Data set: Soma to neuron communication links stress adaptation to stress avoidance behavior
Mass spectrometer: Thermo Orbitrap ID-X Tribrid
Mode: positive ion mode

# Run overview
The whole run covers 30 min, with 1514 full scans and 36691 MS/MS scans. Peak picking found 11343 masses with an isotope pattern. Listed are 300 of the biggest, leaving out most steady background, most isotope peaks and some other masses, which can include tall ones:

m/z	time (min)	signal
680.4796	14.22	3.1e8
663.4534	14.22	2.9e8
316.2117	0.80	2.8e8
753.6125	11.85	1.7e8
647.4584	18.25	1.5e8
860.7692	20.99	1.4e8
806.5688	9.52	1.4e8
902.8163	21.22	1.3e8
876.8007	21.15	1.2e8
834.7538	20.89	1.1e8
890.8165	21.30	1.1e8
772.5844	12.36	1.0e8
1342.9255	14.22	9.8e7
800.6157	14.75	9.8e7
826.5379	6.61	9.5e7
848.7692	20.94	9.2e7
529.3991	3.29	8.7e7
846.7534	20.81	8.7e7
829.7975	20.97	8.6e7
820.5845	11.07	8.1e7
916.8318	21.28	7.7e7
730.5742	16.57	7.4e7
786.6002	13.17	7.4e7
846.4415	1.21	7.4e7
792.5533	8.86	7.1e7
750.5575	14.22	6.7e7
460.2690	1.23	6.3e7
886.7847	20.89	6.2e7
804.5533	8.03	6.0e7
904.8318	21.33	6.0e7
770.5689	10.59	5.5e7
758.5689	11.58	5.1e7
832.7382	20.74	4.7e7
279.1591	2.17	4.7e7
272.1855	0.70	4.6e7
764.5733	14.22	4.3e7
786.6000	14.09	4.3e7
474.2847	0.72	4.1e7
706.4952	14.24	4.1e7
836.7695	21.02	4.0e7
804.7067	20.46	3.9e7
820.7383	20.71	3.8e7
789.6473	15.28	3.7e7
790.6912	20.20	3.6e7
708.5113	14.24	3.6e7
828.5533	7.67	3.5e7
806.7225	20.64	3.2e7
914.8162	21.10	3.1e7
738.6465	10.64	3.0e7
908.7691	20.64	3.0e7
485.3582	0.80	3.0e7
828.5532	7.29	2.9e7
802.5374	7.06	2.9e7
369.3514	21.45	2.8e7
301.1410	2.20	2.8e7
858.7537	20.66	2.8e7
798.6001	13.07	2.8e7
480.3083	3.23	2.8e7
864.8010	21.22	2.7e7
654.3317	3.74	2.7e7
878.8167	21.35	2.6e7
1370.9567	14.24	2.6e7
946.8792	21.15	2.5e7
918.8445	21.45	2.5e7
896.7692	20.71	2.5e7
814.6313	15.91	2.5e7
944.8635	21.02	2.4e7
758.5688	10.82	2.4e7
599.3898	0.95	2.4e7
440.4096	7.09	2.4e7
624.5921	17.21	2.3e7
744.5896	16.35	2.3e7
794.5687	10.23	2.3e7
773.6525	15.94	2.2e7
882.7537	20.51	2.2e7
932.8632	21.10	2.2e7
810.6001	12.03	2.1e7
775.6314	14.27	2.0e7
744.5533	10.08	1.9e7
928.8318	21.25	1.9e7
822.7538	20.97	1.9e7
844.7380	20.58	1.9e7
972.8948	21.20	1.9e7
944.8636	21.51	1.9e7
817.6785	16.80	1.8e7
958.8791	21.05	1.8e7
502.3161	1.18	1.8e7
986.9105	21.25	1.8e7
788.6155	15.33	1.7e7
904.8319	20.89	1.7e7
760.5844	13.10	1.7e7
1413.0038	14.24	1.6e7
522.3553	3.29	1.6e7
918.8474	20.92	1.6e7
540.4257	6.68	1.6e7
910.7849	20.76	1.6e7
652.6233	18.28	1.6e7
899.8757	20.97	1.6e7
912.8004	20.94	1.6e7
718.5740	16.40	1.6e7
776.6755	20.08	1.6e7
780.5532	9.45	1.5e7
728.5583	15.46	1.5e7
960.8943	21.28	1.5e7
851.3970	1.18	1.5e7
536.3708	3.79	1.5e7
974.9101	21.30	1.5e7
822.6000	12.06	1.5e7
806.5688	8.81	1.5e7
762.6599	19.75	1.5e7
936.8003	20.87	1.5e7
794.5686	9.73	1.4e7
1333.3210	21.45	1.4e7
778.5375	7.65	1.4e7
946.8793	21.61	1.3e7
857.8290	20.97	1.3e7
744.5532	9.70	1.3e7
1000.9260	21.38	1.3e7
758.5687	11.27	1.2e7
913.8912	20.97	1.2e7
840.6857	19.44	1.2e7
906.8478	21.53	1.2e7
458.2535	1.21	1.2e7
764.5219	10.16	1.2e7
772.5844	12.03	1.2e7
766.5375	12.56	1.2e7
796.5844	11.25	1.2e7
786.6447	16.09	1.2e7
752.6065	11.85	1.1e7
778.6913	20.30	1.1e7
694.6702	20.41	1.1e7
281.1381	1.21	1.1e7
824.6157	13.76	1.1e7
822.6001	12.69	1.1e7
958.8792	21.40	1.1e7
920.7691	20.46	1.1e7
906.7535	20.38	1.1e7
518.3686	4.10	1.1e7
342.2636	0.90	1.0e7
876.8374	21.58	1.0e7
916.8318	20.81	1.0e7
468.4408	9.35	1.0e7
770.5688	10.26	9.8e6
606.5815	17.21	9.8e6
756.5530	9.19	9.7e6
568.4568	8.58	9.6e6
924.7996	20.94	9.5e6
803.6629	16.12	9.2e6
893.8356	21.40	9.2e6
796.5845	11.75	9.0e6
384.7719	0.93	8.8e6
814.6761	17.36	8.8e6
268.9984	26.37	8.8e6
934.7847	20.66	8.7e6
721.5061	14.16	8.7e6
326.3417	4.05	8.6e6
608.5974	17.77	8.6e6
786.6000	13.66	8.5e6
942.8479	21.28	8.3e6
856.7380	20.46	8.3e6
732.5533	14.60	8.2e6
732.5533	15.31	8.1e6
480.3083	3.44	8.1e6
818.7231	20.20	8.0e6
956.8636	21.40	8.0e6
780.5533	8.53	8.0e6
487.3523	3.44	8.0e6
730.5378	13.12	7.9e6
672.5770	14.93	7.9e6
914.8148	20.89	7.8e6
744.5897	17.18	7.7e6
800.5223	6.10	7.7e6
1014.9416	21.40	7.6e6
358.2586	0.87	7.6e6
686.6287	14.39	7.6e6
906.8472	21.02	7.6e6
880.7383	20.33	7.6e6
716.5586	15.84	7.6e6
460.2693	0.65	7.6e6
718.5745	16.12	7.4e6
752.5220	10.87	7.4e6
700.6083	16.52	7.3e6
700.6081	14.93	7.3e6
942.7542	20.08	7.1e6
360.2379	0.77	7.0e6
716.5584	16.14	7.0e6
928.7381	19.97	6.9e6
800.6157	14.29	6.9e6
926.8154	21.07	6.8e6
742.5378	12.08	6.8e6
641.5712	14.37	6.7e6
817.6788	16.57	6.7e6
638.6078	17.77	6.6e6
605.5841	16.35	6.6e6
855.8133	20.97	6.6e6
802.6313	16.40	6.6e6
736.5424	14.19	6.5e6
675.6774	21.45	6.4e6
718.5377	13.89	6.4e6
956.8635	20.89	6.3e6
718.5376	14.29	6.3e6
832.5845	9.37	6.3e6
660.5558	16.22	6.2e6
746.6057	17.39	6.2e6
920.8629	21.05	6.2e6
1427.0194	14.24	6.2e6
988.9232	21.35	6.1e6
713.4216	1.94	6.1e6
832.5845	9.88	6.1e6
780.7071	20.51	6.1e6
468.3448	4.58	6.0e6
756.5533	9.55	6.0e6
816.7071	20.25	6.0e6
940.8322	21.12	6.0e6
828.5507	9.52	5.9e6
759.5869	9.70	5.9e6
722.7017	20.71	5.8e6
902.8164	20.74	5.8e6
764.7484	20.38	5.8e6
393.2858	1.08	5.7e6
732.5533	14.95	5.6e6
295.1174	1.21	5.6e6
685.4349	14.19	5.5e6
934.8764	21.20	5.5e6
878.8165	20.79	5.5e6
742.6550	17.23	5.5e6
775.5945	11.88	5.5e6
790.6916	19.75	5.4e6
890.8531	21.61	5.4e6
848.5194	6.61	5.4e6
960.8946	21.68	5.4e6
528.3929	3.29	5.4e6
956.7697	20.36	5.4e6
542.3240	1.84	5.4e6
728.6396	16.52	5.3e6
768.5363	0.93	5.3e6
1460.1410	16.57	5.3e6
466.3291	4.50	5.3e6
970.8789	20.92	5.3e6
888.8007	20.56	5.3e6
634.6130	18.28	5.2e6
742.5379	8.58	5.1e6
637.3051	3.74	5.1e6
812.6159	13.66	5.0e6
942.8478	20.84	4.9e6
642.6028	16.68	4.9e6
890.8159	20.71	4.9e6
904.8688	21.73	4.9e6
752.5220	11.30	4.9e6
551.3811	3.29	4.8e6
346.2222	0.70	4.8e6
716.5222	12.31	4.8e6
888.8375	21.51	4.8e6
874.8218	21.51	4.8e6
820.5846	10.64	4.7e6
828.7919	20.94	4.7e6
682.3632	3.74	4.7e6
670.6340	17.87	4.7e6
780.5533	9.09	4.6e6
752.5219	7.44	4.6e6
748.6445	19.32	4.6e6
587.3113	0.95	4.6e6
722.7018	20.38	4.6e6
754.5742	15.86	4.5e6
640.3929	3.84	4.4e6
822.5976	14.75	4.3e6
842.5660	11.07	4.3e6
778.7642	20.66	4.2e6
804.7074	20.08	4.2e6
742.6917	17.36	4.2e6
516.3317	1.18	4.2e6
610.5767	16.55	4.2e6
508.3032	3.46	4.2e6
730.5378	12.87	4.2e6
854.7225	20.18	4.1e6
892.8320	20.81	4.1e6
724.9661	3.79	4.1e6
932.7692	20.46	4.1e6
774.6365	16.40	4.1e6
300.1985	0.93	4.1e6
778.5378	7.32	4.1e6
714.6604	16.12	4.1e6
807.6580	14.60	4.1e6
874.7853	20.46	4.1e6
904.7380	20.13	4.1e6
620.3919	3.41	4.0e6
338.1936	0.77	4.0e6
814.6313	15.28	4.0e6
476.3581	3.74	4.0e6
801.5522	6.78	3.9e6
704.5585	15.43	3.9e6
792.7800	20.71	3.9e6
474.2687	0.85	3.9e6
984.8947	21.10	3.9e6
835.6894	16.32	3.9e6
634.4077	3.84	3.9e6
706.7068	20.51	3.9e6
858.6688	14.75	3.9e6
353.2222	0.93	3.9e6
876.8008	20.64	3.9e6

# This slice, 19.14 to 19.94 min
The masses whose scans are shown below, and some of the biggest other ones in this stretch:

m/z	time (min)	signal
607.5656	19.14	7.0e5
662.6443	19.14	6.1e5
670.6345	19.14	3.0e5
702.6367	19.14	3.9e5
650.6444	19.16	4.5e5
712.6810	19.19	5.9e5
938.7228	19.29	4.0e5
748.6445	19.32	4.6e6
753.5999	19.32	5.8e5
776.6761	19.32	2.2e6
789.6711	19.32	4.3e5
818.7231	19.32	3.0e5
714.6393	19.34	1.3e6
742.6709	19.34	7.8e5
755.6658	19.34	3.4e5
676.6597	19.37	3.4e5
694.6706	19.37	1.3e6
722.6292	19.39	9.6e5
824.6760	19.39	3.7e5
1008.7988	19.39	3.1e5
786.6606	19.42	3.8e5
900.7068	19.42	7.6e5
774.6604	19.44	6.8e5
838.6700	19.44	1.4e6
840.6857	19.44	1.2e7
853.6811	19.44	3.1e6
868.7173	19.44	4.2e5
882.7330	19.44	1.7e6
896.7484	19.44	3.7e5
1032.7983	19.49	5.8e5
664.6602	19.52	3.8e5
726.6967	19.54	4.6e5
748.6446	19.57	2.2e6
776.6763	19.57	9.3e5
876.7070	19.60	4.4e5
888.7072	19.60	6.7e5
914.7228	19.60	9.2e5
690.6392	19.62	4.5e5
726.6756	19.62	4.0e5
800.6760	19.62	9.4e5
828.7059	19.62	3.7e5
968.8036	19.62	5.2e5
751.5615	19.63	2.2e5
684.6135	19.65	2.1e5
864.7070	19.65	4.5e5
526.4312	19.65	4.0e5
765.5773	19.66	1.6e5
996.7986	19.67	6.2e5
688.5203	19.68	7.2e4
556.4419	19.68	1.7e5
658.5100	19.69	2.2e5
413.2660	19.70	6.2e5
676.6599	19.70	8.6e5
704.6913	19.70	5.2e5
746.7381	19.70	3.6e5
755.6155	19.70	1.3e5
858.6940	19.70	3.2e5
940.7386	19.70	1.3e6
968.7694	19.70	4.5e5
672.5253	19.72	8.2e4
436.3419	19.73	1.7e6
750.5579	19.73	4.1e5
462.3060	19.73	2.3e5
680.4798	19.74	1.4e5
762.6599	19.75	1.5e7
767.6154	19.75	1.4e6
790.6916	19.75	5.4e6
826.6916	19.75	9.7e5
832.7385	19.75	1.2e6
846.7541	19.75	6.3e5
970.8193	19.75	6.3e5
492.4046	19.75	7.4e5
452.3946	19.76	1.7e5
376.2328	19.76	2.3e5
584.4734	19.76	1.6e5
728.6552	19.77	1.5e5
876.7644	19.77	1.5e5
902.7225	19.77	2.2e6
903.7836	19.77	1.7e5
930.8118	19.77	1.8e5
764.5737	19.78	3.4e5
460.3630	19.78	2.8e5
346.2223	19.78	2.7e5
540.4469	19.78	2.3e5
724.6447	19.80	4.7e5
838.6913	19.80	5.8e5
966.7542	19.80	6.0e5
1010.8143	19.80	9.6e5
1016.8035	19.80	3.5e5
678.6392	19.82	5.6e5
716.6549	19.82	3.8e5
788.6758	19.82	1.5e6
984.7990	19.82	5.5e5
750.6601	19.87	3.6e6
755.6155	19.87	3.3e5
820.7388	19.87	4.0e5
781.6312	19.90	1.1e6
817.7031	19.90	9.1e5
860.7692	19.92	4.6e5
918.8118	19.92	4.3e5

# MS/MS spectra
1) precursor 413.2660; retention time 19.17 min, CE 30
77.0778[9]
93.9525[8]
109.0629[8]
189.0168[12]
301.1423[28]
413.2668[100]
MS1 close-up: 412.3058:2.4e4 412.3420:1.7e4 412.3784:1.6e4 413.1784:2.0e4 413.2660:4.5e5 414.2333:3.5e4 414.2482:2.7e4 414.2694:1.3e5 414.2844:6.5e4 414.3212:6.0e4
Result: Composition C24H38NaO4+; not identified further. A better scan would help confirm this.

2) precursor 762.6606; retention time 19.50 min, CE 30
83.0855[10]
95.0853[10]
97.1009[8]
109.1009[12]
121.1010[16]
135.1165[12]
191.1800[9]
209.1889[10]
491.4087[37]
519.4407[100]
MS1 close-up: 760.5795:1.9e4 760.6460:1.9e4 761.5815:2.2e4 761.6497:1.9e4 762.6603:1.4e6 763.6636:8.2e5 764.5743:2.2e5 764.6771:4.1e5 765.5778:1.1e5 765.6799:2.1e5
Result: Level 3: TG 44:3 | C47H84O6 | [M+NH4]+. Only the total of carbons and double bonds is known.
Assigned peaks: 519.4407: C33H59O4+; 491.4087: C31H55O4+; 209.1889: C14H25O+; 191.1800: C14H23+; 135.1165: C10H15+; 121.1010: C9H13+; 109.1009: C8H13+; 97.1009: C7H13+; 95.0853: C7H11+; 83.0855: C6H11+

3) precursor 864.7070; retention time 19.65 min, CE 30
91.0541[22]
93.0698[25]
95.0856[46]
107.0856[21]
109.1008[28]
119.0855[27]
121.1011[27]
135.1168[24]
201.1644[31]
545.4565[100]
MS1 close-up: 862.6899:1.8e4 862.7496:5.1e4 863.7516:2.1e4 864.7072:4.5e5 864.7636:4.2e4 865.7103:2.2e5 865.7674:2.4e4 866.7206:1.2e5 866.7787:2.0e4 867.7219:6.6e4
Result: Ion formula probably C55H94NO6+.
Assigned peaks: 545.4565: C35H61O4+; 201.1644: C15H21+; 135.1168: C10H15+; 121.1011: C9H13+; 119.0855: C9H11+; 109.1008: C8H13+; 107.0856: C8H11+; 95.0856: C7H11+; 93.0698: C7H9+; 91.0541: C7H7+

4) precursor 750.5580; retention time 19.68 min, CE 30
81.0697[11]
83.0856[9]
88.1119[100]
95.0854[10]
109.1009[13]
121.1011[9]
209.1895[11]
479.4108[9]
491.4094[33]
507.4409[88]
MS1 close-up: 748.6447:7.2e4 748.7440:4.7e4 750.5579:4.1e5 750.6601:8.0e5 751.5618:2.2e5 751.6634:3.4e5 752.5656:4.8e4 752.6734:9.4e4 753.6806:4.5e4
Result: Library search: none. Tentative formulas, best first: C47H77NO4P+ 0.24. By mass alone: 121.1011 C9H13+, 109.1009 C8H13+, 95.0854 C7H11+, 88.1119 C5H14N+, 83.0856 C6H11+, 81.0697 C6H9+. The spectrum may be mixed.

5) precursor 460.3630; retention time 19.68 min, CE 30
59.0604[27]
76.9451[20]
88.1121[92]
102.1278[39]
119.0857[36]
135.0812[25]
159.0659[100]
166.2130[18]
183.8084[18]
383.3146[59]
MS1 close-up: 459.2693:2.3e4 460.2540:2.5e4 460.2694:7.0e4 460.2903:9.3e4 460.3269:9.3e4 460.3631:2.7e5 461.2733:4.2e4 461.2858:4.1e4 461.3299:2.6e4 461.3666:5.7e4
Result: Composition C25H50NO6+; not identified further. A better scan would help confirm this. The spectrum may be mixed.
Assigned peaks: 383.3146: C23H43O4+ (loss of C2H7NO2); 159.0659: C7H11O4+; 119.0857: C9H11+

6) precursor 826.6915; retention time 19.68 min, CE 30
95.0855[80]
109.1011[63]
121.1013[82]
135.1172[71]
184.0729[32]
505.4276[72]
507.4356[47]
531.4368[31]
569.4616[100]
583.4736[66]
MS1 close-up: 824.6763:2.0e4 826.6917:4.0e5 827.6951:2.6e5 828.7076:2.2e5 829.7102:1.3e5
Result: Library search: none. Formula: undetermined. By mass alone: 121.1013 C9H13+, 109.1011 C8H13+, 95.0855 C7H11+.

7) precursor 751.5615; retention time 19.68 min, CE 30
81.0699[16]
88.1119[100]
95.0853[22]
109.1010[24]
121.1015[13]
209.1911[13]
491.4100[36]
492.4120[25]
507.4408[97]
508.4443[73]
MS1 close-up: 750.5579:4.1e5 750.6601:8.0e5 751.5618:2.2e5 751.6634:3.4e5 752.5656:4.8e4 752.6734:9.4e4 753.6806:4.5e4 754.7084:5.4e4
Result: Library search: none. Formula: undetermined. By mass alone: 109.1010 C8H13+, 95.0853 C7H11+, 88.1119 C5H14N+, 81.0699 C6H9+. The spectrum may be mixed.

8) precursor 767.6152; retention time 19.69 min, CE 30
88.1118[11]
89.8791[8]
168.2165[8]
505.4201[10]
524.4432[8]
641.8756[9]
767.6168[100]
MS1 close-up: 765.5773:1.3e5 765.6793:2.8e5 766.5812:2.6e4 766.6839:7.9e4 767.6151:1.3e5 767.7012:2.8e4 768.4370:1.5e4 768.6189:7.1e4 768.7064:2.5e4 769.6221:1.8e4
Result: Elutes with scan 2, and together they fit one molecule, C47H84O6, as [M+NH4]+ there and [M+Na]+ here. The ion is then C47H84NaO6+.

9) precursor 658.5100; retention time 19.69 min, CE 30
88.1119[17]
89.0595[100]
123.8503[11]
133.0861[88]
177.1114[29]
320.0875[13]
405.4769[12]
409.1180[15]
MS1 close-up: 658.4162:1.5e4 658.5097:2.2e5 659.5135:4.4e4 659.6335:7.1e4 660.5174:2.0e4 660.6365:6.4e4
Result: Ion formula probably C33H72NO11+.
Ranked candidates for C33H68O11 [M+NH4]+: C13-Alcohol-10-ethoxylate, CCCCCCCCCCCCCOCCOCCOCCOCCOCCOCCOCCOCCOCCOCCO: 16%; none of these: 84%
Assigned peaks: 177.1114: C8H17O4+; 133.0861: C6H13O3+; 89.0595: C4H9O2+

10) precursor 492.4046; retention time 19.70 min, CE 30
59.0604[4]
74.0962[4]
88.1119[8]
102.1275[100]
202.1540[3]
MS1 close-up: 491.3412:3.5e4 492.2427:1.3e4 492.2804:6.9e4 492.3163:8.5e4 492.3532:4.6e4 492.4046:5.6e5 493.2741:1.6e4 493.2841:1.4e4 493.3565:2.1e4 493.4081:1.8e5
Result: Ion formula probably C30H54NO4+.

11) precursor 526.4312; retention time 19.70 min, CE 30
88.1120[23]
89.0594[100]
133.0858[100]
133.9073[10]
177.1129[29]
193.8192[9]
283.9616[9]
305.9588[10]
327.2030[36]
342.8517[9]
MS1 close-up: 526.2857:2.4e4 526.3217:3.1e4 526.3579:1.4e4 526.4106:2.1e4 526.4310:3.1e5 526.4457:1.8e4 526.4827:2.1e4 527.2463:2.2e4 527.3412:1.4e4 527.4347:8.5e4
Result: Composition C27H60NO8+; not identified further. A better scan would help confirm this.

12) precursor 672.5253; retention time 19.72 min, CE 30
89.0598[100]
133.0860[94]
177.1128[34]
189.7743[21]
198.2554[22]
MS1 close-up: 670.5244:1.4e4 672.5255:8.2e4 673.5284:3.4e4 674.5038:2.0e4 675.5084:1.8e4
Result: Likely formula C34H70O11 ([M+NH4]+, ion C34H74NO11+). Class: Organooxygen compounds.
Ranked candidates for C34H70O11 [M+NH4]+: CCCCCCCCCCCCCCOCCOCCOCCOCCOCCOCCOCCOCCOCCOCCO: 26%; none of these: 74%
Assigned peaks: 133.0860: C6H13O3+; 89.0598: C4H9O2+

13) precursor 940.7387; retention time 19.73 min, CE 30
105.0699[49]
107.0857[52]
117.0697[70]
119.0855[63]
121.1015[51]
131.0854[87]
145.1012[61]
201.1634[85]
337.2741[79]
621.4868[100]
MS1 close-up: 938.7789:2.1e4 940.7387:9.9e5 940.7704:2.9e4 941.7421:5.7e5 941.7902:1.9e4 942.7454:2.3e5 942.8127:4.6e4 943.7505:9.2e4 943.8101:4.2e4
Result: Likely formula C61H94O6 ([M+NH4]+, ion C61H98NO6+).
Assigned peaks: 621.4868: C41H65O4+; 337.2741: C21H37O3+; 201.1634: C15H21+; 145.1012: C11H13+; 131.0854: C10H11+; 121.1015: C9H13+; 119.0855: C9H11+; 117.0697: C9H9+; 107.0857: C8H11+; 105.0699: C8H9+

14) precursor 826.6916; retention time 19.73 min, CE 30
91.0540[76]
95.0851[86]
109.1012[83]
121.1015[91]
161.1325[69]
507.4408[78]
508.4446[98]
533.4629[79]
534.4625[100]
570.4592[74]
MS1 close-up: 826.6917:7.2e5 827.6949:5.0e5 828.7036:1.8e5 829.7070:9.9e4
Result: Composition C52H92NO6+; not identified further.
Assigned peaks: 534.4625: C34H62O4+•; 507.4408: C32H59O4+; 161.1325: C12H17+; 121.1015: C9H13+; 109.1012: C8H13+; 95.0851: C7H11+; 91.0540: C7H7+

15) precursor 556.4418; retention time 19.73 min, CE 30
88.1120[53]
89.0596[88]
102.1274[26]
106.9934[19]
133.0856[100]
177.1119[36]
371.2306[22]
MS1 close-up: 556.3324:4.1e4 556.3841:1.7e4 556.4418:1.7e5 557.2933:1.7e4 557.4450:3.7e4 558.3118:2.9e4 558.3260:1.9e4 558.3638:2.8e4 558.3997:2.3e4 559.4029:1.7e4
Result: Composition C28H62NO9+; not identified further.
Assigned peaks: 177.1119: C8H17O4+; 133.0856: C6H13O3+; 89.0596: C4H9O2+

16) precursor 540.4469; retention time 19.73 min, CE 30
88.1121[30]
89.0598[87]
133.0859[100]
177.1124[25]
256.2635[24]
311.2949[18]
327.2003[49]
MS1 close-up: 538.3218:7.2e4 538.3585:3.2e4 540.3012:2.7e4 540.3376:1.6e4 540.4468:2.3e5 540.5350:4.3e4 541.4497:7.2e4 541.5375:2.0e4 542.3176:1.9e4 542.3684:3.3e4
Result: Composition C28H62NO8+; not identified further.
Assigned peaks: 327.2003: C14H31O8+; 256.2635: C16H34NO+

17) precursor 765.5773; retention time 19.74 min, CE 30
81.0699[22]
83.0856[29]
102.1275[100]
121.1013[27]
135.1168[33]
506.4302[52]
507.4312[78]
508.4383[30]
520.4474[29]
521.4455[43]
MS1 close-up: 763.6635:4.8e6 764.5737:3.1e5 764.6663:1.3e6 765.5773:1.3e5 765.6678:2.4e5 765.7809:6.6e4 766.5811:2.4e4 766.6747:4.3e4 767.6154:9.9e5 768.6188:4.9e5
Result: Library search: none. Formula: undetermined. By mass alone: 135.1168 C10H15+, 121.1013 C9H13+, 102.1275 C6H16N+, 83.0856 C6H11+, 81.0699 C6H9+. The spectrum may be mixed.

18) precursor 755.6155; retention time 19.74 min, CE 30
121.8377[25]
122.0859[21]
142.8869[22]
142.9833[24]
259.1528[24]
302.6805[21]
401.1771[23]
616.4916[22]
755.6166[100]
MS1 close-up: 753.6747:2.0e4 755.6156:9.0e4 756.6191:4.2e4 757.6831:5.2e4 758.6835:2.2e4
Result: Composition C46H84NaO6+; not identified further. A better scan would help confirm this.

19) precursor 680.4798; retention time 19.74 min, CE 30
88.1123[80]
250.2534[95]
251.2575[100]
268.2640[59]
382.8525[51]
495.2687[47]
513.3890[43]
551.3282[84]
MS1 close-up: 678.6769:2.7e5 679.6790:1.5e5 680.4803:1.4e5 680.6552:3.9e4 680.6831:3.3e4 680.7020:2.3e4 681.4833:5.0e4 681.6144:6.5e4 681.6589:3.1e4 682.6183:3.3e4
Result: Composition C42H67NO4P+; not identified further. Another ion of the same compound would help confirm this.

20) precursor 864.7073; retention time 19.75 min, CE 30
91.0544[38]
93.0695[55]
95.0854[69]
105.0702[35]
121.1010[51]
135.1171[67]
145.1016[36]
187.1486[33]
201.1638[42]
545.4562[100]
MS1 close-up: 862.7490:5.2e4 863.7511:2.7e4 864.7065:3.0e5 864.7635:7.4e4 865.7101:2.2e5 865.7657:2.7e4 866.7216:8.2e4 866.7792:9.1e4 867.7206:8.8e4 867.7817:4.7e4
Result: Likely formula C55H90O6 ([M+NH4]+, ion C55H94NO6+). Class: Glycerolipids.
Assigned peaks: 545.4562: C35H61O4+; 201.1638: C15H21+; 187.1486: C14H19+; 145.1016: C11H13+; 135.1171: C10H15+; 121.1010: C9H13+; 105.0702: C8H9+; 95.0854: C7H11+; 93.0695: C7H9+; 91.0544: C7H7+

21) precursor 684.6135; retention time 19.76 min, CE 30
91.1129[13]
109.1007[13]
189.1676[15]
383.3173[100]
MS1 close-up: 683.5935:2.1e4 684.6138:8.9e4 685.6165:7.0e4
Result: Ion formula probably C41H82NO6+.

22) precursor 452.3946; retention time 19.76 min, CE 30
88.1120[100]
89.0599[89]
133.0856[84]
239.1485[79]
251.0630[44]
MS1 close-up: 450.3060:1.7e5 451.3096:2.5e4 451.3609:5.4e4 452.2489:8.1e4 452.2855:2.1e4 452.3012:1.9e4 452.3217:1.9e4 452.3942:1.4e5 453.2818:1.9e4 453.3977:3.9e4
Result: Ion formula probably C24H54NO6+. Class: Organooxygen compounds. A better scan would help confirm this.
Assigned peaks: 239.1485: C10H23O6+

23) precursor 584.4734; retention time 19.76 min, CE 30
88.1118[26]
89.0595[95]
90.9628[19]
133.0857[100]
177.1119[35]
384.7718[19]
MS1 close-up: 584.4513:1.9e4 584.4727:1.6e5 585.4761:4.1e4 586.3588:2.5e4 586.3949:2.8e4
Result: Composition C30H66NO9+; not identified further.
Assigned peaks: 177.1119: C8H17O4+; 133.0857: C6H13O3+; 89.0595: C4H9O2+

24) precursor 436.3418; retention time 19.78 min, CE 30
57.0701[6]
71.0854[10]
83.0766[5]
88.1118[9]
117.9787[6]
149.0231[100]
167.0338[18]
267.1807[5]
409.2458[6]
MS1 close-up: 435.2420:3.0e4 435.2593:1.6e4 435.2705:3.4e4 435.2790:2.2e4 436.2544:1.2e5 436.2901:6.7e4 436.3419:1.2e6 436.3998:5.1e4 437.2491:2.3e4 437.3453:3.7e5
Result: Likely formula C26H42O4 ([M+NH4]+, ion C26H46NO4+).
Ranked candidates for C26H42O4 [M+NH4]+: Dinonyl phthalate, CCCCCCCCCOC(=O)c1ccccc1C(=O)OCCCCCCCCC: 11%; Octyl decyl phthalate, CCCCCCCCCCOC(=O)c1ccccc1C(=O)OCCCCCCCC: 5%; 1-O-heptyl 2-O-undecyl benzene-1,2-dicarboxylate, CCCCCCCCCCCOC(=O)c1ccccc1C(=O)OCCCCCCC: 4%; bis(2-ethylheptyl) benzene-1,2-dicarboxylate, CCCCCC(CC)COC(=O)c1ccccc1C(=O)OCC(CC)CCCCC: 3%; none of these: 77%
Assigned peaks: 167.0338: C8H7O4+; 149.0231: C8H5O3+; 71.0854: C5H11+; 57.0701: C4H9+

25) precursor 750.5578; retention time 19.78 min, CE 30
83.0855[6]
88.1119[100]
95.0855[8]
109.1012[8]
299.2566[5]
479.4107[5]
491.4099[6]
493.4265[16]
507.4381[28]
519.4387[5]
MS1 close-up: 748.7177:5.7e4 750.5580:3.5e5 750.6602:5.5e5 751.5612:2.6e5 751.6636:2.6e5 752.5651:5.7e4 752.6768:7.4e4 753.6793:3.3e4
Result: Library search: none. Formula: undetermined. By mass alone: 109.1012 C8H13+, 95.0855 C7H11+, 88.1119 C5H14N+, 83.0855 C6H11+. The spectrum may be mixed.

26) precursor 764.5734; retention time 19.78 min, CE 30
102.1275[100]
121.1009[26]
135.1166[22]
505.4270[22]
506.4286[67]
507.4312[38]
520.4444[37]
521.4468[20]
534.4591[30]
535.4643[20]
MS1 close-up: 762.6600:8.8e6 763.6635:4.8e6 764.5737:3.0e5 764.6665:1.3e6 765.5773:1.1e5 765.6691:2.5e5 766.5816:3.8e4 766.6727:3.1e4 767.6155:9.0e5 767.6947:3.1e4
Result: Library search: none. Formula: undetermined. By mass alone: 135.1166 C10H15+, 121.1009 C9H13+, 102.1275 C6H16N+. The spectrum may be mixed.

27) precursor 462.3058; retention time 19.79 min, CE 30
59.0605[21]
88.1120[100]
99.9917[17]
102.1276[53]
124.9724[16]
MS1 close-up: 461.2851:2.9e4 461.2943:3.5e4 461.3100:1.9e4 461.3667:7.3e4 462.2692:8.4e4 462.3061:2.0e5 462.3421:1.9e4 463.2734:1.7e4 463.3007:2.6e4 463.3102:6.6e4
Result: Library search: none. Formula: undetermined. By mass alone: 102.1276 C6H16N+, 88.1120 C5H14N+, 59.0605 C2H7N2+.

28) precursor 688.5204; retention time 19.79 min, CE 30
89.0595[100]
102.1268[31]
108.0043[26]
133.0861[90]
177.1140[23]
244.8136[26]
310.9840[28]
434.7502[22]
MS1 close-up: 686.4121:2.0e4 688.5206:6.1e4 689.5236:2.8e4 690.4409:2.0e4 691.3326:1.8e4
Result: Composition C34H74NO12+; not identified further.
Assigned peaks: 177.1140: C11H15NO+•; 133.0861: C6H13O3+; 89.0595: C4H9O2+

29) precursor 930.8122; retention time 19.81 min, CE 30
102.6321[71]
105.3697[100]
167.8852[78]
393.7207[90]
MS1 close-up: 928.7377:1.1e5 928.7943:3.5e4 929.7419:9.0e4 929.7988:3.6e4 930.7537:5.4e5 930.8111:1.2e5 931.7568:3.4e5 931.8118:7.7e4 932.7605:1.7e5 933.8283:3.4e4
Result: Composition C58H108NO7+; not identified further. A better scan would help confirm this. Some main peaks are unassigned, so the spectrum may be mixed. The spectrum may be mixed.

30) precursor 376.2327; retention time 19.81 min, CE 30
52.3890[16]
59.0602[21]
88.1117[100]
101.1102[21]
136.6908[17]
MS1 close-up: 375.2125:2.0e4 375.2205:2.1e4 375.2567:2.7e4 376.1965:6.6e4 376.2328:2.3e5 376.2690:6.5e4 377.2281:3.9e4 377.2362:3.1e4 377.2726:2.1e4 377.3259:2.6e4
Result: Ion formula probably C18H34NO7+. A better scan would help confirm this.
Assigned peaks: 88.1117: C5H14N+

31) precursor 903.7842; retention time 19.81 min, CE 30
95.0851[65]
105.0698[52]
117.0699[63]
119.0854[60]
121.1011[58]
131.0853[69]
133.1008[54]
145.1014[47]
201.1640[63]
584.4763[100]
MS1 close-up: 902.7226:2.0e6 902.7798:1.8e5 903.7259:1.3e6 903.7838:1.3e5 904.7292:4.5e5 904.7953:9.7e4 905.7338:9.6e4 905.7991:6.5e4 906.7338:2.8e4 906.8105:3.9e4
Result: Composition C56H104NO7+; not identified further. What was isolated is the M+1 isotope of that ion. The spectrum may be mixed.

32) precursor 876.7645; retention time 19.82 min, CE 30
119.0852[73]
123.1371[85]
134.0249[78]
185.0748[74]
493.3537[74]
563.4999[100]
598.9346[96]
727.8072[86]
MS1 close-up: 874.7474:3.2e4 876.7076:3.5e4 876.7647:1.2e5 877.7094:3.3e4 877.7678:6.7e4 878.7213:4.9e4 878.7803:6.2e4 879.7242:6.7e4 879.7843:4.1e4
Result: Composition C54H102NO7+; not identified further. A better scan would help confirm this. Some main peaks are unassigned, so the spectrum may be mixed.

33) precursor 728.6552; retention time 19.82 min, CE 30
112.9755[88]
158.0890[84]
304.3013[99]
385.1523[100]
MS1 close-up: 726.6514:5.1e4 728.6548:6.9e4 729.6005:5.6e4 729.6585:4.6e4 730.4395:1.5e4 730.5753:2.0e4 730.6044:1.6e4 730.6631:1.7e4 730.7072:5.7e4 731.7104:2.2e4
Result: Ion formula probably C47H86NO4+. A better scan would help confirm this. Some main peaks are unassigned, so the spectrum may be mixed.

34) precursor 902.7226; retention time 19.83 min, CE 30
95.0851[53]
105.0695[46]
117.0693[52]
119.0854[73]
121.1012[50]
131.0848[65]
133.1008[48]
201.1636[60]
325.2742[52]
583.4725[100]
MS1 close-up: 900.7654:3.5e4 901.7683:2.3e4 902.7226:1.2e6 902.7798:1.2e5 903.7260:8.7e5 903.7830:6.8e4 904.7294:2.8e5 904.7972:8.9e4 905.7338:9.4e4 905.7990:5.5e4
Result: Level 3: TG 55:10 | C58H92O6 | [M+NH4]+. Only the total of carbons and double bonds is known.
Assigned peaks: 583.4725: C38H63O4+; 201.1636: C15H21+; 133.1008: C10H13+; 131.0848: C10H11+; 121.1012: C9H13+; 119.0854: C9H11+; 117.0693: C9H9+; 105.0695: C8H9+; 95.0851: C7H11+

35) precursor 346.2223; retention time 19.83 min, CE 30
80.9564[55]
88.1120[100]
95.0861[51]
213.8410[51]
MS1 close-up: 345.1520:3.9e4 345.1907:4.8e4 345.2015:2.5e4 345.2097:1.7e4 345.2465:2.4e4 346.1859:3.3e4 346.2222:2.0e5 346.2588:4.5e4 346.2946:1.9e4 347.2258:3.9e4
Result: Ion formula probably C17H32NO6+.
Assigned peaks: 95.0861: C7H11+; 88.1120: C5H14N+

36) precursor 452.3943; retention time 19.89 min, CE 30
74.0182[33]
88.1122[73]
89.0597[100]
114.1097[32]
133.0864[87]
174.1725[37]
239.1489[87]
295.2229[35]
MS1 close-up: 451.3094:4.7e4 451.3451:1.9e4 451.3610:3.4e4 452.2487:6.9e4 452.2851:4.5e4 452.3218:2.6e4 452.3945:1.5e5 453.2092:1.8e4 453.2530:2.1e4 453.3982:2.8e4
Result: Ion formula probably C24H54NO6+.
Assigned peaks: 239.1489: C10H23O6+

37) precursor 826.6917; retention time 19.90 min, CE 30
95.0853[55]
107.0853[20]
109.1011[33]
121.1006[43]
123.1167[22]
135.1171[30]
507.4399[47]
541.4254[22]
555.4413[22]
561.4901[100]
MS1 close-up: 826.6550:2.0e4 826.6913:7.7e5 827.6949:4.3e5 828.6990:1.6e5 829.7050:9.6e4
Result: Composition C52H92NO6+; not identified further.
Assigned peaks: 561.4901: C39H63NO+•; 555.4413: C36H59O4+; 541.4254: C35H57O4+; 507.4399: C32H59O4+; 135.1171: C10H15+; 123.1167: C9H15+; 121.1006: C9H13+; 109.1011: C8H13+; 107.0853: C8H11+; 95.0853: C7H11+

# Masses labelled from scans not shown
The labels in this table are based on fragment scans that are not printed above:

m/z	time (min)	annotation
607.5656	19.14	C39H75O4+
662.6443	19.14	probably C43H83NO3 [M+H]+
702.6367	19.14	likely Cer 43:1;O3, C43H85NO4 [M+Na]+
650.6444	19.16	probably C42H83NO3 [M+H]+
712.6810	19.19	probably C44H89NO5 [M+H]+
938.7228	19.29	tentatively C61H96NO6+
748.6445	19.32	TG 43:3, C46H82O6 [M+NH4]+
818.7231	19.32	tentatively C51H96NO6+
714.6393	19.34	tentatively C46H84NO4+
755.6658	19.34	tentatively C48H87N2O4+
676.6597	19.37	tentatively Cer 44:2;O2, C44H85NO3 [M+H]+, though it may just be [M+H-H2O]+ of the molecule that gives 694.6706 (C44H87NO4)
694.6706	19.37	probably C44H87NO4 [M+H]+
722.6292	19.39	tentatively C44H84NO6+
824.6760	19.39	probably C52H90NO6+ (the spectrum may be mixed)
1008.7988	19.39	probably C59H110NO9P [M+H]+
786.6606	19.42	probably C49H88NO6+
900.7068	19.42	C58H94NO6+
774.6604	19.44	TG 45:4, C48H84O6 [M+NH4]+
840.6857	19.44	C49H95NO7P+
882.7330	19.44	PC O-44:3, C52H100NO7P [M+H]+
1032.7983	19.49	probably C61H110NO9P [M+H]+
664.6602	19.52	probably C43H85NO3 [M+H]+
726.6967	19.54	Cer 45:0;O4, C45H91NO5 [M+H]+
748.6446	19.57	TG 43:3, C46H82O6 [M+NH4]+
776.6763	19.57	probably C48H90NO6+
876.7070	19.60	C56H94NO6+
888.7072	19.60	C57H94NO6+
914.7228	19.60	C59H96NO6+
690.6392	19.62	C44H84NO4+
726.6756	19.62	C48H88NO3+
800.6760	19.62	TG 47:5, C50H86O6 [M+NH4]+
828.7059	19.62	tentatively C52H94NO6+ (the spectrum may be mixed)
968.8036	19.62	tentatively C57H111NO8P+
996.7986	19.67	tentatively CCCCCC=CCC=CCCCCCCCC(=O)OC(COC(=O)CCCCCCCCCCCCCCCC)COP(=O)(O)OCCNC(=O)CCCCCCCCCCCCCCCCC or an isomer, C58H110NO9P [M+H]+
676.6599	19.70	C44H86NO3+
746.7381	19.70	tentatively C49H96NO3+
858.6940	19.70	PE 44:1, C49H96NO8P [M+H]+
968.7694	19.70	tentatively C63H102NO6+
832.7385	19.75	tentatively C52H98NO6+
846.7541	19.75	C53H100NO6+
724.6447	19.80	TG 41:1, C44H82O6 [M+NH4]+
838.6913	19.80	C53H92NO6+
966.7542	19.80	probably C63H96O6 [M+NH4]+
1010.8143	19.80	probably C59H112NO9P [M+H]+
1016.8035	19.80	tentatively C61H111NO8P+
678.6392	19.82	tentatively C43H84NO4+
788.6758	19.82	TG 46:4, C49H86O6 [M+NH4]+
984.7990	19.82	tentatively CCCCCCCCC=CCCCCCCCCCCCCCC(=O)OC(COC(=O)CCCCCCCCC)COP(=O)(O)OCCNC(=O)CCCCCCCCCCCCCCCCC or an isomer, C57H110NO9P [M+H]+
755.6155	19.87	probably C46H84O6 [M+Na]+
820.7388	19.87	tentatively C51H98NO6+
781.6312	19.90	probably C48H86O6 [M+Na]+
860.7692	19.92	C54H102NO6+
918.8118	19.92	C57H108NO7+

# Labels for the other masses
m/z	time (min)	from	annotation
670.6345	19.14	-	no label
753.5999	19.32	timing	probably [M+Na]+ of the molecule that gives 748.6445 (TG 43:3)
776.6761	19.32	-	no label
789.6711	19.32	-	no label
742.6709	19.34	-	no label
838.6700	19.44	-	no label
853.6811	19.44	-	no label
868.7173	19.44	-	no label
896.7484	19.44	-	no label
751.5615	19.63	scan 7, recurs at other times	no label (perhaps background, or a peak's tail)
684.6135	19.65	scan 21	tentatively C41H82NO6+
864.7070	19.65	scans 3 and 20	probably C55H90O6 [M+NH4]+
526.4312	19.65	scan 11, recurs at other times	probably C27H60NO8+ (perhaps background, or a peak's tail)
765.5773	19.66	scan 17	no label
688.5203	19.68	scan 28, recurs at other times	C34H74NO12+ (perhaps background, or a peak's tail)
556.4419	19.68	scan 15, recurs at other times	C28H62NO9+ (perhaps background, or a peak's tail)
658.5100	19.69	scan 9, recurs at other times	tentatively C33H72NO11+ (perhaps background, or a peak's tail)
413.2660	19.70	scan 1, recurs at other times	probably C24H38NaO4+ (perhaps background, or a peak's tail)
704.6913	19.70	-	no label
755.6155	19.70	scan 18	probably C46H84NaO6+
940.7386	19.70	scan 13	probably C61H94O6 [M+NH4]+
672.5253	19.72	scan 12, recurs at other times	probably C34H70O11 [M+NH4]+ (perhaps background, or a peak's tail)
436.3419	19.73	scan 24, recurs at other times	probably C26H42O4 [M+NH4]+ (perhaps background, or a peak's tail)
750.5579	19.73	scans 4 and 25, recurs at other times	no label (perhaps background, or a peak's tail)
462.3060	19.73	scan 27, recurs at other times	no label (perhaps background, or a peak's tail)
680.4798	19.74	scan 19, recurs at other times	probably C42H67NO4P+ (perhaps background, or a peak's tail)
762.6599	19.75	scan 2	TG 44:3, C47H84O6 [M+NH4]+
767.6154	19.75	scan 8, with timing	probably [M+Na]+ of the molecule that gives 762.6599 (TG 44:3)
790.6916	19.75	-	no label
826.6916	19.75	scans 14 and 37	C52H92NO6+
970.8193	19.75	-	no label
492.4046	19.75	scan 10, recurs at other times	tentatively C30H54NO4+ (perhaps background, or a peak's tail)
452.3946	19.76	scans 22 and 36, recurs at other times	tentatively C24H54NO6+ (perhaps background, or a peak's tail)
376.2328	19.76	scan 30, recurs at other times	tentatively C18H34NO7+ (perhaps background, or a peak's tail)
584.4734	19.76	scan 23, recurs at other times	C30H66NO9+ (perhaps background, or a peak's tail)
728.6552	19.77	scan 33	tentatively C47H86NO4+ (the spectrum may be mixed)
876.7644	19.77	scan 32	probably C54H102NO7+ (the spectrum may be mixed)
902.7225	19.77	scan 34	TG 55:10, C58H92O6 [M+NH4]+
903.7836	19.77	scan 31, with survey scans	probably an isotope peak of 902.7800
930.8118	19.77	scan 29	probably C58H108NO7+ (the spectrum may be mixed)
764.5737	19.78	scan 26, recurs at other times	no label (perhaps background, or a peak's tail)
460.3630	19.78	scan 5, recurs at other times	probably C25H50NO6+ (the spectrum may be mixed) (perhaps background, or a peak's tail)
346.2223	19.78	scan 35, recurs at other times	tentatively C17H32NO6+ (perhaps background, or a peak's tail)
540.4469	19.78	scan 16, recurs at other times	C28H62NO8+ (perhaps background, or a peak's tail)
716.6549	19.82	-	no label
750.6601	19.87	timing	probably [M+NH4]+ of the molecule that gives 755.6155 (C46H84O6)
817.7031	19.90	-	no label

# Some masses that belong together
- At 19.32 min, 2 masses probably come from one molecule, TG 43:3 (C46H82O6): 748.6445 [M+NH4]+ and 753.5999 [M+Na]+.
- At 19.75 min, 2 masses probably come from one molecule, TG 44:3 (C47H84O6): 762.6599 [M+NH4]+ and 767.6154 [M+Na]+.
- At 19.87 min, 2 masses probably come from one molecule, C46H84O6: 755.6155 [M+Na]+ and 750.6601 [M+NH4]+.